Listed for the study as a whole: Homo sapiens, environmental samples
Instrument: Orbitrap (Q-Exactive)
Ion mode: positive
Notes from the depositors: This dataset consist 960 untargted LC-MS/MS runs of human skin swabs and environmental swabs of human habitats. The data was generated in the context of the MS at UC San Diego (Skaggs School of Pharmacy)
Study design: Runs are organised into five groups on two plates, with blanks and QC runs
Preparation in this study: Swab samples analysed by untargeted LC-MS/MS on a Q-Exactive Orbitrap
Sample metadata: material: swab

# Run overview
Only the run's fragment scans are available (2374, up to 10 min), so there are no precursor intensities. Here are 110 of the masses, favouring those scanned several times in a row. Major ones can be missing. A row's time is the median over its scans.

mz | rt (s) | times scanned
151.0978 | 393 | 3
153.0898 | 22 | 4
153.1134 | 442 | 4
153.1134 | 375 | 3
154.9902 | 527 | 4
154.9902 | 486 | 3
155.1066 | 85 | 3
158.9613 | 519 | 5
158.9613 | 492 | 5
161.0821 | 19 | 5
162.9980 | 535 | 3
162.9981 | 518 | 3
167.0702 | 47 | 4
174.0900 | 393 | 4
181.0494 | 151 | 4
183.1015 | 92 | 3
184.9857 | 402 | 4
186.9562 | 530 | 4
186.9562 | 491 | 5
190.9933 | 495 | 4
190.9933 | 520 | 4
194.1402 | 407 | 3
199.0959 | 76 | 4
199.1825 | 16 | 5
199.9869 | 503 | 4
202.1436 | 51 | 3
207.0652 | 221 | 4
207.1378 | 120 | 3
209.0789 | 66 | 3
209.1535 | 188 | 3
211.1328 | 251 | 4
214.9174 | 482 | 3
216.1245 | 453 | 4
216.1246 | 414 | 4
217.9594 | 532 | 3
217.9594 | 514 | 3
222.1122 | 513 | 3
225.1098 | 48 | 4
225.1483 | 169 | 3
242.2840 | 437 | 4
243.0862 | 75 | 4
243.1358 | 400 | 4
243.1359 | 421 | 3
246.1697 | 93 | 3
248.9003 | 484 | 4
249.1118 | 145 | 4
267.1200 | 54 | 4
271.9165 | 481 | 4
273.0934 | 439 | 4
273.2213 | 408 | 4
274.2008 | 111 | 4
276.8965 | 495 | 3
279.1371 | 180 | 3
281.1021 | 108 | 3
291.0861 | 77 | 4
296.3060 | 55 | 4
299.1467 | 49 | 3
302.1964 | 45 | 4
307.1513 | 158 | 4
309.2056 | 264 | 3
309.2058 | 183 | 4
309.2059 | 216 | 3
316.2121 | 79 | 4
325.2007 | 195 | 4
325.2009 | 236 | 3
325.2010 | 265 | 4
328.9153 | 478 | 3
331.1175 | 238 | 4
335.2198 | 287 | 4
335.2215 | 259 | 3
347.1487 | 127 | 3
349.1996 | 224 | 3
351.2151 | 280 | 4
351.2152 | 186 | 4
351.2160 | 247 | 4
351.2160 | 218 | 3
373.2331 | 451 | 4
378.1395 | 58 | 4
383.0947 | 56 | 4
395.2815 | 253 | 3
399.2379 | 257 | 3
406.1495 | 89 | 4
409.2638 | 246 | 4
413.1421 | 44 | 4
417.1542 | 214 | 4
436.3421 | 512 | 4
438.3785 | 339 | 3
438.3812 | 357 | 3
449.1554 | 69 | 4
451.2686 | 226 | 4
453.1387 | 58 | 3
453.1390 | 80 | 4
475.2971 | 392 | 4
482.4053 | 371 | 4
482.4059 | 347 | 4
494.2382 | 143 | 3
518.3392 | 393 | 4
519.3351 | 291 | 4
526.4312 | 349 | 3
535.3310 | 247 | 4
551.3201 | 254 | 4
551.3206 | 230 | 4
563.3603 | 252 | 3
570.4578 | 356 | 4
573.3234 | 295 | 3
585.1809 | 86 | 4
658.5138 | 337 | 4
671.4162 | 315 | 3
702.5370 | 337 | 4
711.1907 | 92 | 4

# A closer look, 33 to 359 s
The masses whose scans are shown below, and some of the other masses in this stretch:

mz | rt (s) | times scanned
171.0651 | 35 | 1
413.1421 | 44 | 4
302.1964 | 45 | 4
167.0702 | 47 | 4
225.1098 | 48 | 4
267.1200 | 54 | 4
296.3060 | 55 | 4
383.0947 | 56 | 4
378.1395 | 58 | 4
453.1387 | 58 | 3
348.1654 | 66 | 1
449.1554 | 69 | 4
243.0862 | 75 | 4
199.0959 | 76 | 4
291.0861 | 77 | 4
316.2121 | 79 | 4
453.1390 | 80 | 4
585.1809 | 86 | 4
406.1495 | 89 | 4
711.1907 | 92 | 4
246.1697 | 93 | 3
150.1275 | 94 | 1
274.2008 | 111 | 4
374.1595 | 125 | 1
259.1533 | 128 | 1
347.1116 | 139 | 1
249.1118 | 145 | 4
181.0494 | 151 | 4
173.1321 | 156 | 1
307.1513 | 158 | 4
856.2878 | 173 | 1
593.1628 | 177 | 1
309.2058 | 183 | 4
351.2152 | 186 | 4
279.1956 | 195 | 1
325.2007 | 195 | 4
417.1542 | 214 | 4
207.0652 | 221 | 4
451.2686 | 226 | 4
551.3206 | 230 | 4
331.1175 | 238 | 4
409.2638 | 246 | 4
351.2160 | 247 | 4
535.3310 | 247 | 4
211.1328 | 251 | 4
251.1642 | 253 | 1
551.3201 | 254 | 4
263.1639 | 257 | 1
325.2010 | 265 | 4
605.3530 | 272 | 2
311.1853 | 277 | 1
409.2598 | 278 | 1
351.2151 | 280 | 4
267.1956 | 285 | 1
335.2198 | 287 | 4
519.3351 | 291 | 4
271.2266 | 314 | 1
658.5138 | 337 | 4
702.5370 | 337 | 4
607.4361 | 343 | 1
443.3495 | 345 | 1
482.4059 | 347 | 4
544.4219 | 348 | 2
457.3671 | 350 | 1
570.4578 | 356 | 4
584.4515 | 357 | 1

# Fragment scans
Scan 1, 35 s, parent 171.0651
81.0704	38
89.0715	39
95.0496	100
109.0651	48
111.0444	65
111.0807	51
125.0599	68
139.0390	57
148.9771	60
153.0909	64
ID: Ion formula C8H11O4+; adduct and structure open.
Annotated peaks: 81.0704 = C6H9+ (loss of C2H2O4); 95.0496 = C6H7O+ (loss of C2H4O3); 109.0651 = C7H9O+ (loss of CH2O3); 111.0444 = C6H7O2+ (loss of C2H4O2); 125.0599 = C7H9O2+ (loss of CH2O2); 139.0390 = C7H7O3+ (loss of CH4O)

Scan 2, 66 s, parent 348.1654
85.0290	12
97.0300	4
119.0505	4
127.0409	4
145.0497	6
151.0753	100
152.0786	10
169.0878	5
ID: Formula C15H22O8, ion [M+NH4]+. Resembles Homovanillyl alcohol 4-O-glucoside (COc1cc(CCO)ccc1OC1OC(CO)C(O)C(O)C1O) but not peak for peak; possibly an isomer. Compound class: Organic oxygen compounds / Organooxygen compounds.
Annotated peaks: 85.0290 = C4H5O2+; 145.0497 = C6H9O4+; 151.0753 = C9H11O2+

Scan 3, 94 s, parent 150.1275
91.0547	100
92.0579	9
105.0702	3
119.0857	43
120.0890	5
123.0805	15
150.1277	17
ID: Ion formula C10H16N+; adduct and structure open. Class: Benzene and substituted derivatives.
Annotated peaks: 91.0547 = C7H7+ (loss of C3H9N); 119.0857 = C9H11+ (loss of CH5N); 150.1277 = precursor

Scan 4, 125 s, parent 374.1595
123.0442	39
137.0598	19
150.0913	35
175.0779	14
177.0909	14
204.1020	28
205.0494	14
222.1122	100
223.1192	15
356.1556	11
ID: Likely formula C20H23NO6 ([M+H]+, ion C20H24NO6+).
Annotated peaks: 123.0442 = C7H7O2+; 137.0598 = C8H9O2+; 150.0913 = C9H12NO+; 177.0909 = C11H13O2+; 204.1020 = C12H14NO2+; 205.0494 = C11H9O4+; 222.1122 = C12H16NO3+

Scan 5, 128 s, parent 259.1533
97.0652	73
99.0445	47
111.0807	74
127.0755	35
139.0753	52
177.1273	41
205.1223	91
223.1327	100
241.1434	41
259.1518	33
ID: Ion formula C13H23O5+; adduct and structure open.
Annotated peaks: 97.0652 = C6H9O+; 99.0445 = C5H7O2+; 111.0807 = C7H11O+; 127.0755 = C7H11O2+; 139.0753 = C8H11O2+; 177.1273 = C12H17O+; 205.1223 = C13H17O2+ (loss of 3 H2O); 223.1327 = C13H19O3+ (loss of 2 H2O); 241.1434 = C13H21O4+ (loss of H2O); 259.1518 = precursor

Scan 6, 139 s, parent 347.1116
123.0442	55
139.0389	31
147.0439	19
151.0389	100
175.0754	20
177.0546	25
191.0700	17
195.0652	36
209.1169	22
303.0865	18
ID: Likely formula C18H18O7 ([M+H]+, ion C18H19O7+).
Annotated peaks: 123.0442 = C7H7O2+; 139.0389 = C7H7O3+; 147.0439 = C9H7O2+; 151.0389 = C8H7O3+; 175.0754 = C11H11O2+; 177.0546 = C10H9O3+; 191.0700 = C11H11O3+; 195.0652 = C10H11O4+; 303.0865 = C16H15O6+ (loss of C2H4O)

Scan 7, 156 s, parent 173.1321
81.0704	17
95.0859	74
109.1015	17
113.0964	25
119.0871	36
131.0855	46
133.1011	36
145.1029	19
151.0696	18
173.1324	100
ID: Ion formula C13H17+; adduct and structure open.
Annotated peaks: 81.0704 = C6H9+ (loss of C7H8); 95.0859 = C7H11+ (loss of C6H6); 109.1015 = C8H13+ (loss of C5H4); 131.0855 = C10H11+ (loss of C3H6); 173.1324 = precursor

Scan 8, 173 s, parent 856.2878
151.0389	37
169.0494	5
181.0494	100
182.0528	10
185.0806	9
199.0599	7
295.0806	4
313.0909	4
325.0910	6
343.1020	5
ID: Likely formula C38H46O21 ([M+NH4]+, ion C38H50NO21+). Class: Tannins.
Annotated peaks: 151.0389 = C8H7O3+; 169.0494 = C8H9O4+; 181.0494 = C9H9O4+; 185.0806 = C9H13O4+; 199.0599 = C9H11O5+; 325.0910 = C15H17O8+; 343.1020 = C15H19O9+
Chance of each structure for C38H46O21 [M+NH4]+: COc1cc(C(=O)OCC2OC(Oc3cc(OC)c(OC)c(OC)c3)C(O)C(O)C2O)ccc1OC1OC(COC(=O)c2cc(OC)c(O)c(OC)c2)C(O)C(O)C1O (in silico): 0.11; something else: 0.89

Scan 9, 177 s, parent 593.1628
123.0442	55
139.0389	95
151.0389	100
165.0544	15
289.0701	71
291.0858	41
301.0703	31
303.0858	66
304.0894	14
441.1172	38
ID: Likely formula C31H28O12 ([M+H]+, ion C31H29O12+). Class: Flavonoids.
Annotated peaks: 123.0442 = C7H7O2+; 139.0389 = C7H7O3+; 151.0389 = C8H7O3+; 165.0544 = C9H9O3+; 289.0701 = C15H13O6+; 291.0858 = C15H15O6+; 301.0703 = C16H13O6+; 303.0858 = C16H15O6+; 441.1172 = C23H21O9+
Chance of each structure for C31H28O12 [M+H]+: 8,8'-Methylenebiscatechin, Oc1ccc(C2Oc3c(Cc4c(O)cc(O)c5c4OC(c4ccc(O)c(O)c4)C(O)C5)c(O)cc(O)c3CC2O)cc1O: 0.10; Oc1ccc(C2Oc3cc(O)c(Cc4c(O)cc(O)c5c4OC(c4ccc(O)c(O)c4)C(O)C5)c(O)c3CC2O)cc1O: 0.09; Oc1ccc(C2Oc3cc(O)c(Cc4c(O)cc5c(c4O)CC(O)C(c4ccc(O)c(O)c4)O5)c(O)c3CC2O)cc1O: 0.08; something else: 0.73

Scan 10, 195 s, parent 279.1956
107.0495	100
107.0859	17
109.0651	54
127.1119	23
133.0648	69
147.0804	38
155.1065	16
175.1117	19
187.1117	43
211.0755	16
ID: Ion formula C17H27O3+; adduct and structure open.
Annotated peaks: 107.0495 = C7H7O+; 107.0859 = C8H11+; 109.0651 = C7H9O+; 127.1119 = C8H15O+; 133.0648 = C9H9O+; 147.0804 = C10H11O+; 155.1065 = C9H15O2+; 175.1117 = C12H15O+

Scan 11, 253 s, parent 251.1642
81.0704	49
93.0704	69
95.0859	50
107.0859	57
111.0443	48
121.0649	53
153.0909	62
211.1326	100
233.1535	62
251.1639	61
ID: Ion formula C15H23O3+; adduct and structure open.
Annotated peaks: 81.0704 = C6H9+; 93.0704 = C7H9+; 95.0859 = C7H11+; 107.0859 = C8H11+; 111.0443 = C6H7O2+; 121.0649 = C8H9O+; 211.1326 = C12H19O3+ (loss of C3H4); 233.1535 = C15H21O2+ (loss of H2O); 251.1639 = precursor

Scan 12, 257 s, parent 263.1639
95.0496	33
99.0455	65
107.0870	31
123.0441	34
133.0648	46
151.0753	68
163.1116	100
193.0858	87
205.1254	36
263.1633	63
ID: Likely formula C16H22O3 ([M+H]+, ion C16H23O3+).
Annotated peaks: 95.0496 = C6H7O+; 123.0441 = C7H7O2+; 133.0648 = C9H9O+; 151.0753 = C9H11O2+; 163.1116 = C11H15O+; 193.0858 = C11H13O3+ (loss of C5H10); 263.1633 = precursor

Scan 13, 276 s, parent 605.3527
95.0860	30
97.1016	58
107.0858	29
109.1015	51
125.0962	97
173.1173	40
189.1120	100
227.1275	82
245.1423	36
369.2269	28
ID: Best ion formula, uncertain: C30H53O12+.
Annotated peaks: 95.0860 = C7H11+; 97.1016 = C7H13+; 107.0858 = C8H11+; 109.1015 = C8H13+; 173.1173 = C9H17O3+; 189.1120 = C9H17O4+; 227.1275 = C12H19O4+; 369.2269 = C20H33O6+

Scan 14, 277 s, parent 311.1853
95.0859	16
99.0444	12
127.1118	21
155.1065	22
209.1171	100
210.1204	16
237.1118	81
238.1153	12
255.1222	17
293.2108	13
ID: Best ion formula, uncertain: C17H27O5+.
Annotated peaks: 95.0859 = C7H11+; 99.0444 = C5H7O2+; 127.1118 = C8H15O+; 155.1065 = C9H15O2+; 209.1171 = C12H17O3+; 237.1118 = C13H17O4+ (loss of C4H10O); 255.1222 = C13H19O5+ (loss of C4H8)

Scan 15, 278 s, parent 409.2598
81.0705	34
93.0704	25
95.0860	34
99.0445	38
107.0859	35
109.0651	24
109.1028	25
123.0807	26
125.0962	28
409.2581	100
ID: Level 4: C23H36O6 | [M+H]+.
Annotated peaks: 81.0705 = C6H9+; 93.0704 = C7H9+; 95.0860 = C7H11+; 99.0445 = C5H7O2+; 107.0859 = C8H11+; 109.0651 = C7H9O+; 409.2581 = precursor

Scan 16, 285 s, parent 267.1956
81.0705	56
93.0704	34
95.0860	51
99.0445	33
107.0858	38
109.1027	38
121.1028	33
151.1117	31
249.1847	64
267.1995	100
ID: Level 3: related to the [M+H]+ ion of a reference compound, CC1=C(CCC(C)CC(=O)O)C2(C)CCCC(C)(C)C2C(=O)C1, with -C4H6 (-54.0470 Da). 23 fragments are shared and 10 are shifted. So [M+H]+ of C16H26O3. The link is tentative.
Annotated peaks: 81.0705 = C6H9+; 93.0704 = C7H9+; 95.0860 = C7H11+; 107.0858 = C8H11+; 151.1117 = C10H15O+; 249.1847 = C16H25O2+ (loss of H2O)

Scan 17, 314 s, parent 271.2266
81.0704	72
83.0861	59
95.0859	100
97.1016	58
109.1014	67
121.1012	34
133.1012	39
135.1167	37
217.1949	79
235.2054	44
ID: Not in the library, but it fragments like 8-hydroxy-8-(3-octyloxiran-2-yl)octanoic acid (CCCCCCCCC1OC1C(O)CCCCCCC(=O)O) offset by -44.0262 = -C2H4O. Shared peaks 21, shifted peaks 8. Likely C16H30O3, observed as [M+H]+. The scaffold is a hypothesis.
Annotated peaks: 81.0704 = C6H9+; 83.0861 = C6H11+; 95.0859 = C7H11+; 97.1016 = C7H13+; 109.1014 = C8H13+; 135.1167 = C10H15+; 217.1949 = C16H25+ (loss of 3 H2O); 235.2054 = C16H27O+ (loss of 2 H2O)

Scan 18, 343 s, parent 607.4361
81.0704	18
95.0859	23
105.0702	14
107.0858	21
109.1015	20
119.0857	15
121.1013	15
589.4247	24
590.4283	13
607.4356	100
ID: Level 4: C39H59O5+.
Annotated peaks: 81.0704 = C6H9+; 95.0859 = C7H11+; 105.0702 = C8H9+; 107.0858 = C8H11+; 109.1015 = C8H13+; 119.0857 = C9H11+; 589.4247 = C39H57O4+ (loss of H2O); 607.4356 = precursor

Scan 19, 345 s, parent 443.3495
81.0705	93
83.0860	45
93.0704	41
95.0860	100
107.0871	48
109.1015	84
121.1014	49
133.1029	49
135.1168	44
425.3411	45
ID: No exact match. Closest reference: cholestan-6-oxo-3,5-diol (LMST01010126), CC(C)CCCC(C)C1CCC2C3CC(=O)C4(O)CC(O)CCC4(C)C3CCC12C ([M+H-H2O]+ 401.3414), shifted by +42.0106 (+C2H2O). 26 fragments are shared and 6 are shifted. That gives C29H47O3+. Treat the relationship as a lead only.
Annotated peaks: 81.0705 = C6H9+; 83.0860 = C6H11+; 93.0704 = C7H9+; 95.0860 = C7H11+; 109.1015 = C8H13+; 135.1168 = C10H15+; 425.3411 = C29H45O2+ (loss of H2O)

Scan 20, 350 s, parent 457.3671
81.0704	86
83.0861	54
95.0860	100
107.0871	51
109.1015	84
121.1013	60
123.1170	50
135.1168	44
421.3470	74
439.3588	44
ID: Ion formula C30H49O3+; adduct and structure open.
Annotated peaks: 81.0704 = C6H9+; 83.0861 = C6H11+; 95.0860 = C7H11+; 109.1015 = C8H13+; 123.1170 = C9H15+; 135.1168 = C10H15+; 421.3470 = C30H45O+ (loss of 2 H2O); 439.3588 = C30H47O2+ (loss of H2O)

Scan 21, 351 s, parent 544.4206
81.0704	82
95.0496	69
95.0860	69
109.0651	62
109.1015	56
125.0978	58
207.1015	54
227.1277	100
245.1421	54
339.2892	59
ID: Ion formula C30H58NO7+; adduct and structure open.
Annotated peaks: 81.0704 = C6H9+; 95.0496 = C6H7O+; 95.0860 = C7H11+; 109.0651 = C7H9O+; 109.1015 = C8H13+; 207.1015 = C12H15O3+; 227.1277 = C12H19O4+; 245.1421 = C15H19NO2+•; 339.2892 = C21H39O3+

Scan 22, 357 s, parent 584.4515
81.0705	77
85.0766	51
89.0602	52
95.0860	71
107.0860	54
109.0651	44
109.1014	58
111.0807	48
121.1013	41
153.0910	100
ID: Ion formula C33H62NO7+; adduct and structure open.
Annotated peaks: 81.0705 = C6H9+; 95.0860 = C7H11+; 107.0860 = C8H11+; 109.0651 = C7H9O+; 109.1014 = C8H13+; 111.0807 = C7H11O+

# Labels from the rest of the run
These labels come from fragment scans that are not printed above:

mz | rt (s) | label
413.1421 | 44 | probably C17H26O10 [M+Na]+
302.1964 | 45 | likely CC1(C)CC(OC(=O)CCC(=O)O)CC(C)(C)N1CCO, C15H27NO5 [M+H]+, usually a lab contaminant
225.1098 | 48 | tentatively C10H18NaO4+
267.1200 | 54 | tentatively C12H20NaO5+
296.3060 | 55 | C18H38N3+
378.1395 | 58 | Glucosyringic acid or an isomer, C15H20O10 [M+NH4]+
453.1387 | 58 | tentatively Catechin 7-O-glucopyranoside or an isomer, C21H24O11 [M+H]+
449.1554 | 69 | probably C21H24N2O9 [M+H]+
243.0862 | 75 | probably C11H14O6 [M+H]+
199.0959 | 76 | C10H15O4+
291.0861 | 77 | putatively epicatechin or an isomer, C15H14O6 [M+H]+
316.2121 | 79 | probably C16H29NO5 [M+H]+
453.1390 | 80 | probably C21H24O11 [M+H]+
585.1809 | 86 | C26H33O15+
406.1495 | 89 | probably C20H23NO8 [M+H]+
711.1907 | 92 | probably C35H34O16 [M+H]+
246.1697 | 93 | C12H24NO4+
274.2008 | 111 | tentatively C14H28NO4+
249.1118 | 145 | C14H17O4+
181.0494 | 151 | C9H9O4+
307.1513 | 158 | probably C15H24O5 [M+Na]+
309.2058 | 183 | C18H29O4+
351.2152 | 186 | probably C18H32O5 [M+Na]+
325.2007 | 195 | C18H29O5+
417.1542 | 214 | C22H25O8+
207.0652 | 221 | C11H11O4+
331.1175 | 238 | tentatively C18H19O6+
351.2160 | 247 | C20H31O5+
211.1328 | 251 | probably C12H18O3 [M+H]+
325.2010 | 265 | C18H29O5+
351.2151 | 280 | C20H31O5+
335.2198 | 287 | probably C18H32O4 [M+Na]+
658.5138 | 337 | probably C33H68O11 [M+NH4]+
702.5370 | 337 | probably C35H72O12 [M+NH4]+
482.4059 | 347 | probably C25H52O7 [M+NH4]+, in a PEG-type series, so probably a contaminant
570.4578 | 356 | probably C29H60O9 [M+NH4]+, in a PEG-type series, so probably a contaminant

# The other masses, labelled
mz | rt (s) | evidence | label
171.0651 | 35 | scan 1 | C8H11O4+
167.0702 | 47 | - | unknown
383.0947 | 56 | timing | probably [M+Na]+ of the molecule that gives 378.1395 (Glucosyringic acid or an isomer)
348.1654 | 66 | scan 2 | tentatively Homovanillyl alcohol 4-O-glucoside or an isomer, C15H22O8 [M+NH4]+
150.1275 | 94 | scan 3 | C10H16N+
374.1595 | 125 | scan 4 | probably C20H23NO6 [M+H]+
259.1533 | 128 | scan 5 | C13H23O5+
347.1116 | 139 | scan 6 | probably C18H18O7 [M+H]+
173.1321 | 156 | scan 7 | C13H17+
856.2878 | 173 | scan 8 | probably C38H46O21 [M+NH4]+
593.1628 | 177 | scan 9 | probably C31H28O12 [M+H]+
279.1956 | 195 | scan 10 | C17H27O3+
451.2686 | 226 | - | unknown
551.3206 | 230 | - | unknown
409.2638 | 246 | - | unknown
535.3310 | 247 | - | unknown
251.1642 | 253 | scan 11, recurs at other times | C15H23O3+ (perhaps background, or a peak's tail)
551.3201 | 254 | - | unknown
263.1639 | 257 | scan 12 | probably C16H22O3 [M+H]+
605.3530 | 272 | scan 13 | tentatively C30H53O12+
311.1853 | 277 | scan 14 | tentatively C17H27O5+
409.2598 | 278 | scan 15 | probably C23H36O6 [M+H]+
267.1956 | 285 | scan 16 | probably C16H26O3 [M+H]+
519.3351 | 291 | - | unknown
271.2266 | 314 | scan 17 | probably C16H30O3 [M+H]+
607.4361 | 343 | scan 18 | C39H59O5+
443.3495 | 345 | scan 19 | C29H47O3+
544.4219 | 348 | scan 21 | C30H58NO7+
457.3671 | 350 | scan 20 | C30H49O3+
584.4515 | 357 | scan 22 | C33H62NO7+

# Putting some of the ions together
- At 58 s, 2 masses probably come from one molecule, Glucosyringic acid or an isomer (C15H20O10): 378.1395 [M+NH4]+ and 383.0947 [M+Na]+.